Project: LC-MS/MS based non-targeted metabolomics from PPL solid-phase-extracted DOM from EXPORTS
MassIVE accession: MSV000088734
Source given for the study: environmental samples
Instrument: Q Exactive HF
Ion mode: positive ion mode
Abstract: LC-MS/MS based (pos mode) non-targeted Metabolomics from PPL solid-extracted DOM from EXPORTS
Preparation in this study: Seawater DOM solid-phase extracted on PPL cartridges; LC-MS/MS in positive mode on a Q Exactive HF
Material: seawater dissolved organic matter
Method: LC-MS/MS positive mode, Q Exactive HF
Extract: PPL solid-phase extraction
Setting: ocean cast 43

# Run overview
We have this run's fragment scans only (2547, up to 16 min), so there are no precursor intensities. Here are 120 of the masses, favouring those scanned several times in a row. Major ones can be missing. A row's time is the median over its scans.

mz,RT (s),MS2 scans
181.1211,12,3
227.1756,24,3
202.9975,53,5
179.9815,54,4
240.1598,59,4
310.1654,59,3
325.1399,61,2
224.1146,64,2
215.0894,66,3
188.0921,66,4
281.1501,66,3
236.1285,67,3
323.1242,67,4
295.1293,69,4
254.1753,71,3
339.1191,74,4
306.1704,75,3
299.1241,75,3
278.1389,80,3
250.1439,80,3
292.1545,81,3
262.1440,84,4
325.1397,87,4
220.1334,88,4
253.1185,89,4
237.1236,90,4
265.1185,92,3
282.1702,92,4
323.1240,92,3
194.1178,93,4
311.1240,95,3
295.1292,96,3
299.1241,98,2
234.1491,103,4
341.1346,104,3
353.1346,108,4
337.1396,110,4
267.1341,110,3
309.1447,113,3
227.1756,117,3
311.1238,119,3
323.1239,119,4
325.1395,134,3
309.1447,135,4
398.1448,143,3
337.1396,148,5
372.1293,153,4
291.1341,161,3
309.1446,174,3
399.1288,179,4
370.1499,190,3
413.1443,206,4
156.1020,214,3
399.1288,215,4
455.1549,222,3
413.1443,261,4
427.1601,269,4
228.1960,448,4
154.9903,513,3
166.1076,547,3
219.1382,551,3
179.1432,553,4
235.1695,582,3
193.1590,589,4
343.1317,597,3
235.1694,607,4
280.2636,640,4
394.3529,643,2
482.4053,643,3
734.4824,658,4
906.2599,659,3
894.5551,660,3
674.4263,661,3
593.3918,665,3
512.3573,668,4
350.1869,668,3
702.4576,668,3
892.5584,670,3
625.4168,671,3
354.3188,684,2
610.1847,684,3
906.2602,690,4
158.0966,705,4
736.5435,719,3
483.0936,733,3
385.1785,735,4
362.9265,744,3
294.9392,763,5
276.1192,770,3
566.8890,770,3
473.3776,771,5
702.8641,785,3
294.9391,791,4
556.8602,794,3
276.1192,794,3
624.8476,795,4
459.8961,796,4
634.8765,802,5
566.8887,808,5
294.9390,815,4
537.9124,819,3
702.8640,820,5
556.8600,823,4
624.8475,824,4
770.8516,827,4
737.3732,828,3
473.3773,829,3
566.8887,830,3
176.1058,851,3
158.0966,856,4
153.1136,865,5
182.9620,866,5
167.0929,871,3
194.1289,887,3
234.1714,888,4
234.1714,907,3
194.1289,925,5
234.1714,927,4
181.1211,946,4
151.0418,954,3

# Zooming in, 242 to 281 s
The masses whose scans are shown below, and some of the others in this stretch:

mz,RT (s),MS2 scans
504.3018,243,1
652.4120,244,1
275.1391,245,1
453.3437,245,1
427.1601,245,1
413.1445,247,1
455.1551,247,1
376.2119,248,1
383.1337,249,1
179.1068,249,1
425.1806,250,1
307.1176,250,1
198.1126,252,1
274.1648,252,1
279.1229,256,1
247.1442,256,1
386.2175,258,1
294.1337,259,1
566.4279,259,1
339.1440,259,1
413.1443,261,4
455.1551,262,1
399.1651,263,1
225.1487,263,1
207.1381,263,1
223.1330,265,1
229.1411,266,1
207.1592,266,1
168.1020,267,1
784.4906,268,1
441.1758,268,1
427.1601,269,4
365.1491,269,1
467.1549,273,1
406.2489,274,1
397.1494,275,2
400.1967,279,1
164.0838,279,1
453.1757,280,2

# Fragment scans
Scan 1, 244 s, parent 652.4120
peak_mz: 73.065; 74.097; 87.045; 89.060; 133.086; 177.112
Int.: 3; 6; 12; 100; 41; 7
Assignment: Likely HO-PEG14-OH, OCCOCCOCCOCCOCCOCCOCCOCCOCCOCCOCCOCCOCCOCCO (C28H58O15, [M+NH4]+). Likely class: Organooxygen compounds.
Annotated peaks:
177.112 C8H17O4+ (*CCOCCOCCOCCO)
133.086 C6H13O3+ (*CCOCCOCCO)
89.060 C4H9O2+ (*CCOCCO)
87.045 C4H7O2+
Possible structures for C28H58O15 [M+NH4]+ (probability):
HO-PEG14-OH, OCCOCCOCCOCCOCCOCCOCCOCCOCCOCCOCCOCCOCCOCCO, p=0.85
not listed, p=0.15

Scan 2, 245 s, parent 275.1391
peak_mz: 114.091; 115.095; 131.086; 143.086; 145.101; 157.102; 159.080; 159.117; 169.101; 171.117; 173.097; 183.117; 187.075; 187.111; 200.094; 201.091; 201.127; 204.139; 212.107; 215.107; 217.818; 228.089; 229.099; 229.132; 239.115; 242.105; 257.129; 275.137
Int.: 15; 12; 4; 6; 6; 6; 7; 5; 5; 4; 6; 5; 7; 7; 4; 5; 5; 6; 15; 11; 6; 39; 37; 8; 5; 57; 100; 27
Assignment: C15H19N2O3+; most likely C15H18N2O3 as [M+H]+. No structure assigned.
Annotated peaks:
275.137 C15H19N2O3+ precursor
257.129 C15H17N2O2+
242.105 C14H14N2O2+•
229.099 C13H13N2O2+
215.107 C14H15O2+
212.107 C14H14NO+
204.139 C13H18NO+
201.127 C14H17O+
201.091 C13H13O2+
183.117 C14H15+
173.097 C12H13O+
159.117 C12H15+
159.080 C11H11O+
157.102 C12H13+
145.101 C11H13+
143.086 C11H11+
131.086 C10H11+
114.091 C6H12NO+

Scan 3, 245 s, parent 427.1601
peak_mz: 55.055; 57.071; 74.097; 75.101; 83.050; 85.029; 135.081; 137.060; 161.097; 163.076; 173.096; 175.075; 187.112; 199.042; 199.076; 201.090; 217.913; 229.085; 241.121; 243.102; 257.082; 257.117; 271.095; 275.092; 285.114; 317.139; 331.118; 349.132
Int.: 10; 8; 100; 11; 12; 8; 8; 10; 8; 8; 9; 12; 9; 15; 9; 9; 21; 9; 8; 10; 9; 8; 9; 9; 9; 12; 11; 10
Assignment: Tentative composition C20H27O10+. This ion alone may not settle the call. Some main peaks are unassigned, so the spectrum may be mixed.

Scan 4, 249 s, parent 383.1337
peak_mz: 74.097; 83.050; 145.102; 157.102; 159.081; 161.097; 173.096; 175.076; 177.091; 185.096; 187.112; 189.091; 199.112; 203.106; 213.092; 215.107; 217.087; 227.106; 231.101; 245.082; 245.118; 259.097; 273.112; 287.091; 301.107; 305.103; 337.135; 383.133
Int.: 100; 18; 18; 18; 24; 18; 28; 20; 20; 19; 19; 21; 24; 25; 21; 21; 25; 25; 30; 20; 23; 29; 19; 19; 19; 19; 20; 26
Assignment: C18H23O9+; most likely C18H22O9 as [M+H]+. No structure assigned.
Annotated peaks:
383.133 C18H23O9+ precursor
305.103 C16H17O6+
301.107 C17H17O5+
259.097 C15H15O4+
245.118 C15H17O3+
245.082 C14H13O4+
217.087 C13H13O3+
215.107 C14H15O2+
213.092 C14H13O2+
203.106 C13H15O2+
199.112 C14H15O+
189.091 C12H13O2+
187.112 C13H15O+
185.096 C13H13O+
177.091 C11H13O2+
175.076 C11H11O2+
173.096 C12H13O+
161.097 C11H13O+
159.081 C11H11O+
157.102 C12H13+
145.102 C11H13+
83.050 C5H7O+

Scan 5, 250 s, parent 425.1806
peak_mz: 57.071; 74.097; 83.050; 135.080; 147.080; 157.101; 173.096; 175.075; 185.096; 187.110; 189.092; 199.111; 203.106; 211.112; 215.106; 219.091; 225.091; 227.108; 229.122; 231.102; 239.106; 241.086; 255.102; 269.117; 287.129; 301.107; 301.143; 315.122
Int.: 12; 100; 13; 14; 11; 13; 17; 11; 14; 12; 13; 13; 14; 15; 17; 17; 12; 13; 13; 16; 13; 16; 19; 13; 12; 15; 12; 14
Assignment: The ion is C21H29O9+. This scan alone may not settle the call.

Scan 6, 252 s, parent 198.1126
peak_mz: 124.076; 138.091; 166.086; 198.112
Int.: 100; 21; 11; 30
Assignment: C10H16NO3+; most likely C10H15NO3 as [M+H]+. No structure assigned.
Annotated peaks:
198.112 C10H16NO3+ precursor
166.086 C9H12NO2+
138.091 C8H12NO+
124.076 C7H10NO+

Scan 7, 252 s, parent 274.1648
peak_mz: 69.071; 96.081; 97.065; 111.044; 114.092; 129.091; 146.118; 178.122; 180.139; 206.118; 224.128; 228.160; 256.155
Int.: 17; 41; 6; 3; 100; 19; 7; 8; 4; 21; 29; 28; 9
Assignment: Tentatively 6-[(6-methoxy-6-oxohexyl)amino]-6-oxohexanoic acid, COC(=O)CCCCCNC(=O)CCCCC(=O)O (C13H23NO5, [M+H]+). Likely class: Fatty Acyls.
Annotated peaks:
256.155 C13H22NO4+
228.160 C12H22NO3+
224.128 C12H18NO3+
206.118 C12H16NO2+
178.122 C11H16NO+
146.118 C7H16NO2+
129.091 C7H13O2+
114.092 C6H12NO+
97.065 C6H9O+
96.081 C6H10N+
69.071 C5H9+
Possible structures for C13H23NO5 [M+H]+ (probability):
6-[(6-methoxy-6-oxohexyl)amino]-6-oxohexanoic acid, COC(=O)CCCCCNC(=O)CCCCC(=O)O, p=0.67
not listed, p=0.33

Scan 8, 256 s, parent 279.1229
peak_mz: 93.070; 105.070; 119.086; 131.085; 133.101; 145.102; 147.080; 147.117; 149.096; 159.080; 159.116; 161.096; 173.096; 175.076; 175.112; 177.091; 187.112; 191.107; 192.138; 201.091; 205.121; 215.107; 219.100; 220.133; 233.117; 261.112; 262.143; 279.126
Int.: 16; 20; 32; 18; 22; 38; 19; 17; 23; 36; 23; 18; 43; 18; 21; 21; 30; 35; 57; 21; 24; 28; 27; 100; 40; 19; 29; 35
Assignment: C15H19O5+; most likely C15H18O5 as [M+H]+. No structure assigned.
Annotated peaks:
279.126 C15H19O5+ precursor
261.112 C15H17O4+
233.117 C14H17O3+
215.107 C14H15O2+
191.107 C12H15O2+
187.112 C13H15O+
177.091 C11H13O2+
175.112 C12H15O+
175.076 C11H11O2+
173.096 C12H13O+
161.096 C11H13O+
159.116 C12H15+
159.080 C11H11O+
147.117 C11H15+
147.080 C10H11O+
145.102 C11H13+
133.101 C10H13+
131.085 C10H11+
119.086 C9H11+
105.070 C8H9+
93.070 C7H9+

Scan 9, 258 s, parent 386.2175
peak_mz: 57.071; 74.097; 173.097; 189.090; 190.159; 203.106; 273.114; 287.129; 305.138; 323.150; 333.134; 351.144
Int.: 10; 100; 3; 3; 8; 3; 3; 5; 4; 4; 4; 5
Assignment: Tentative composition C19H32NO7+. This ion alone may not settle the call.
Annotated peaks:
287.129 C17H19O4+
190.159 C13H20N+
74.097 C4H12N+
57.071 C4H9+

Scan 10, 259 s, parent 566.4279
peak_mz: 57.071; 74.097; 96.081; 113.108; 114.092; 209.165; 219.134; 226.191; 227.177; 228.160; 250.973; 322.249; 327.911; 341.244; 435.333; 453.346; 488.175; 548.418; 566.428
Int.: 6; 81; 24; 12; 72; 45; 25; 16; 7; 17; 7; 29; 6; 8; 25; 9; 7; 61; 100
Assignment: Tentatively O=C1CCCCCNC(=O)CCCCCNC(=O)CCCCCNC(=O)CCCCCNC(=O)CCCCCN1 (C30H55N5O5, [M+H]+).
Annotated peaks:
566.428 C30H56N5O5+ precursor
548.418 C30H54N5O4+
453.346 C24H45N4O4+
435.333 C24H43N4O3+
341.244 C18H33N2O4+
322.249 C18H32N3O2+
228.160 C12H22NO3+
227.177 C12H23N2O2+
226.191 C12H24N3O+
219.134 C9H19N2O4+
209.165 C12H21N2O+
114.092 C6H12NO+
113.108 C6H13N2+
96.081 C6H10N+
74.097 C4H12N+
57.071 C4H9+
Possible structures for C30H55N5O5 [M+H]+ (probability):
O=C1CCCCCNC(=O)CCCCCNC(=O)CCCCCNC(=O)CCCCCNC(=O)CCCCCN1, p=0.55
not listed, p=0.45

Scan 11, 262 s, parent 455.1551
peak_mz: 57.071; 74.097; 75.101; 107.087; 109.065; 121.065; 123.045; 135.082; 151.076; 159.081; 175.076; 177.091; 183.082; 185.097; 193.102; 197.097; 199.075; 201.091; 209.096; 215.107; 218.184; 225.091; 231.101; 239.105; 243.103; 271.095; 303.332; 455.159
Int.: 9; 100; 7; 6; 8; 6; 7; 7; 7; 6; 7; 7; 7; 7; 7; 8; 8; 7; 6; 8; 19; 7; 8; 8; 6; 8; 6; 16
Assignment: Low-mass fragments fit 151.076 C9H11O2+, 123.045 C7H7O2+, 121.065 C8H9O+, 109.065 C7H9O+, 74.097 C4H12N+.

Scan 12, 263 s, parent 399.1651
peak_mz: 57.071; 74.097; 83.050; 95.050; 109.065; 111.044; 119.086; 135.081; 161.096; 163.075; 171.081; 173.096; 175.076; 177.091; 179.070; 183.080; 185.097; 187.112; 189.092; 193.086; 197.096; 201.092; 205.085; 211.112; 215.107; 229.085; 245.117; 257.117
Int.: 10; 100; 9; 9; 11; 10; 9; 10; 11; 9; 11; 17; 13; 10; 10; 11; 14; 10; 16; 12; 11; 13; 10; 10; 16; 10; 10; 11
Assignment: Tentative composition C19H27O9+.
Annotated peaks:
215.107 C14H15O2+
201.092 C13H13O2+
197.096 C14H13O+
189.092 C12H13O2+
187.112 C13H15O+
185.097 C13H13O+
183.080 C13H11O+
179.070 C10H11O3+
177.091 C11H13O2+
175.076 C11H11O2+
173.096 C12H13O+
171.081 C12H11O+
163.075 C10H11O2+
161.096 C11H13O+
135.081 C9H11O+
119.086 C9H11+
111.044 C6H7O2+
109.065 C7H9O+
95.050 C6H7O+
83.050 C5H7O+
57.071 C4H9+
Possible structures for C19H26O9 [M+H]+ (probability):
CC(=O)OC1CC(C)(OC(C)=O)C(=O)CCC2(C)OC2C2OC(=O)C(CO)C12, p=0.14
not listed, p=0.86

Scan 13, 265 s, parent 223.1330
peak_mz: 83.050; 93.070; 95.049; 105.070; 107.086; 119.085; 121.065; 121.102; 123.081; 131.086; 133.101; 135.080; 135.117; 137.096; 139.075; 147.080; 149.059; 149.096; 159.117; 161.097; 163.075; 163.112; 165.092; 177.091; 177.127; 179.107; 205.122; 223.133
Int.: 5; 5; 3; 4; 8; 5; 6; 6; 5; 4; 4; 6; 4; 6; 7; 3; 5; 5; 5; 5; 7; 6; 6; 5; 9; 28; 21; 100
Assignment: C13H19O3+; most likely C13H18O3 as [M+H]+. No structure assigned.
Annotated peaks:
223.133 C13H19O3+ precursor
205.122 C13H17O2+
179.107 C11H15O2+
177.127 C12H17O+
177.091 C11H13O2+
165.092 C10H13O2+
163.112 C11H15O+
163.075 C10H11O2+
161.097 C11H13O+
159.117 C12H15+
149.096 C10H13O+
149.059 C9H9O2+
139.075 C8H11O2+
137.096 C9H13O+
135.117 C10H15+
135.080 C9H11O+
133.101 C10H13+
131.086 C10H11+
123.081 C8H11O+
121.102 C9H13+
121.065 C8H9O+
119.085 C9H11+
107.086 C8H11+
105.070 C8H9+
95.049 C6H7O+
93.070 C7H9+
83.050 C5H7O+

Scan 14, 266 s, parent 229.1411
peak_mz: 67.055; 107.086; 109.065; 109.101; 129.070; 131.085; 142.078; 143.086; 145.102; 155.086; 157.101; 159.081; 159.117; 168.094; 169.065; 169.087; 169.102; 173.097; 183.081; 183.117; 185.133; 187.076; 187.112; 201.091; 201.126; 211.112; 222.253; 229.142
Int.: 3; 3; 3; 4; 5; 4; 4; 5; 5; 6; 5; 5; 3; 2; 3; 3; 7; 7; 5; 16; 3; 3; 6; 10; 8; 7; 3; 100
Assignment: The ion is C10H22NaO4+. This ion alone may not settle the call.

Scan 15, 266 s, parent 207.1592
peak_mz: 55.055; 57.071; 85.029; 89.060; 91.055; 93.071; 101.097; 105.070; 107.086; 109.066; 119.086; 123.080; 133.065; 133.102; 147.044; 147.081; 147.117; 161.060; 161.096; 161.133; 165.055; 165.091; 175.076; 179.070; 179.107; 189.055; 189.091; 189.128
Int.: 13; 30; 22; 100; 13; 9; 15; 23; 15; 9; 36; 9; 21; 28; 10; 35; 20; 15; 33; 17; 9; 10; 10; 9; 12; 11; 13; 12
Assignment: [M+H]+ of C10H22O4; probably Triethylene glycol monobutyl ether, CCCCOCCOCCOCCO or a near isomer.
Annotated peaks:
123.080 C8H11O+
119.086 C9H11+
109.066 C7H9O+
107.086 C8H11+
105.070 C8H9+
101.097 C6H13O+
93.071 C7H9+
91.055 C7H7+
89.060 C4H9O2+
85.029 C4H5O2+
57.071 C4H9+
55.055 C4H7+
Possible structures for C10H22O4 [M+H]+ (probability):
Triethylene glycol monobutyl ether, CCCCOCCOCCOCCO, p=0.49
not listed, p=0.51

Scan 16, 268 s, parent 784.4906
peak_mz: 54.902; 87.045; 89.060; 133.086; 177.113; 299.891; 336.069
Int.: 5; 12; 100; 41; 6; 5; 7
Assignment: Likely HO-PEG17-OH, OCCOCCOCCOCCOCCOCCOCCOCCOCCOCCOCCOCCOCCOCCOCCOCCOCCO (C34H70O18, [M+NH4]+). Likely class: Organooxygen compounds.
Annotated peaks:
177.113 C8H17O4+ (*CCOCCOCCOCCO)
133.086 C6H13O3+ (*CCOCCOCCO)
89.060 C4H9O2+ (*CCOCCO)
87.045 C4H7O2+
Possible structures for C34H70O18 [M+NH4]+ (probability):
HO-PEG17-OH, OCCOCCOCCOCCOCCOCCOCCOCCOCCOCCOCCOCCOCCOCCOCCOCCOCCO, p=0.86
not listed, p=0.14

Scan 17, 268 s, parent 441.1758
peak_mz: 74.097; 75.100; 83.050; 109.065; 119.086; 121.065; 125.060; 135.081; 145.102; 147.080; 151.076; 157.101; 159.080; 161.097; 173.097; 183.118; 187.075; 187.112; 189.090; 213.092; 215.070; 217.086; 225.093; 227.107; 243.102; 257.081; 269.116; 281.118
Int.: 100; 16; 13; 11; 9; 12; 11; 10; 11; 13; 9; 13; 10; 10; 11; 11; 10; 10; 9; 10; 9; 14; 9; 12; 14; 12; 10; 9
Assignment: Tentative composition C21H29O10+.
Annotated peaks:
281.118 C18H17O3+
243.102 C15H15O3+
227.107 C15H15O2+
217.086 C13H13O3+
213.092 C14H13O2+
187.112 C13H15O+
187.075 C12H11O2+
183.118 C14H15+
173.097 C12H13O+
161.097 C11H13O+
157.101 C12H13+
151.076 C9H11O2+
147.080 C10H11O+
145.102 C11H13+
135.081 C9H11O+
125.060 C7H9O2+
121.065 C8H9O+
119.086 C9H11+
109.065 C7H9O+
83.050 C5H7O+

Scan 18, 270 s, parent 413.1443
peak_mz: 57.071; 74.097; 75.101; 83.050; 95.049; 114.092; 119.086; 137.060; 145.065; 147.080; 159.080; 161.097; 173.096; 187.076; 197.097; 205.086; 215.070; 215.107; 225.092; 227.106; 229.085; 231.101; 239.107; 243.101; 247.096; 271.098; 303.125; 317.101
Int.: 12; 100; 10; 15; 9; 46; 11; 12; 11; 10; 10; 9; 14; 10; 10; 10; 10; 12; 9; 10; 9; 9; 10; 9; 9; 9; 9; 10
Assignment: Tentative composition C19H25O10+. This scan alone may not settle the call. Some main peaks are unassigned, so the spectrum may be mixed.

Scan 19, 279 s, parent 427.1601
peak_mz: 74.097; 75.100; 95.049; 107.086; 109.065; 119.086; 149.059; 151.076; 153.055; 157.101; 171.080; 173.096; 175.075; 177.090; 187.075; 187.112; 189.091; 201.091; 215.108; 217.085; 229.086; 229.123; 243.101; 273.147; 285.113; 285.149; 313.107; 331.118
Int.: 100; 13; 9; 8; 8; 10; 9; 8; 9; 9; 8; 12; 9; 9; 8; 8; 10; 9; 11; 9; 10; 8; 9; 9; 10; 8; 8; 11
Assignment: The ion is C20H27O10+. This ion alone may not settle the call. Some main peaks are unassigned, so the spectrum may be mixed.

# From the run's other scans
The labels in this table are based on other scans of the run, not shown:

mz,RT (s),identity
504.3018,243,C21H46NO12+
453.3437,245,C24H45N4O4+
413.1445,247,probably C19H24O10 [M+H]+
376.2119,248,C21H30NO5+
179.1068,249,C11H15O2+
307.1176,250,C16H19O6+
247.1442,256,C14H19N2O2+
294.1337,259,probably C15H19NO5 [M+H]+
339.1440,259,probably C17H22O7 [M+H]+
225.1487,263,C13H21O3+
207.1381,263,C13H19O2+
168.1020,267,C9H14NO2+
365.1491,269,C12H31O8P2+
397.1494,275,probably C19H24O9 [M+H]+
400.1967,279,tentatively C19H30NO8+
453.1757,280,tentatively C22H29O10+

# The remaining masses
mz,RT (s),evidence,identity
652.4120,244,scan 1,"likely HO-PEG14-OH, C28H58O15 [M+NH4]+, usually a lab contaminant"
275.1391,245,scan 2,probably C15H18N2O3 [M+H]+
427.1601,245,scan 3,tentatively C20H27O10+ (the spectrum may be mixed)
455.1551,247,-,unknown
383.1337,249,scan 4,probably C18H22O9 [M+H]+
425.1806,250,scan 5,probably C21H29O9+
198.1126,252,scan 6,probably C10H15NO3 [M+H]+
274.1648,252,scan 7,"tentatively 6-[(6-methoxy-6-oxohexyl)amino]-6-oxohexanoic acid, C13H23NO5 [M+H]+, usually a lab contaminant"
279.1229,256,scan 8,probably C15H18O5 [M+H]+
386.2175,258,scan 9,tentatively C19H32NO7+
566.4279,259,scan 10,"tentatively O=C1CCCCCNC(=O)CCCCCNC(=O)CCCCCNC(=O)CCCCCNC(=O)CCCCCN1, C30H55N5O5 [M+H]+, usually a lab contaminant"
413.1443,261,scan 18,tentatively C19H25O10+ (the spectrum may be mixed)
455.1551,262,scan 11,unknown
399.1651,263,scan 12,tentatively C19H27O9+
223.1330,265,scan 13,probably C13H18O3 [M+H]+
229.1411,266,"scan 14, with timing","probably [M+Na]+ of the molecule that gives 207.1592 (likely Triethylene glycol monobutyl ether or an isomer), usually a lab contaminant"
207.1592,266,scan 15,"likely Triethylene glycol monobutyl ether or an isomer, C10H22O4 [M+H]+, usually a lab contaminant"
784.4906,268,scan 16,"likely HO-PEG17-OH, C34H70O18 [M+NH4]+, usually a lab contaminant"
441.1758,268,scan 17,tentatively C21H29O10+
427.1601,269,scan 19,probably C20H27O10+ (the spectrum may be mixed)
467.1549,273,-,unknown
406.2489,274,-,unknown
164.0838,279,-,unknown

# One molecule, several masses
- At 266 s, 2 masses probably come from one molecule, likely Triethylene glycol monobutyl ether or an isomer (C10H22O4), usually a lab contaminant: 207.1592 [M+H]+ and 229.1411 [M+Na]+.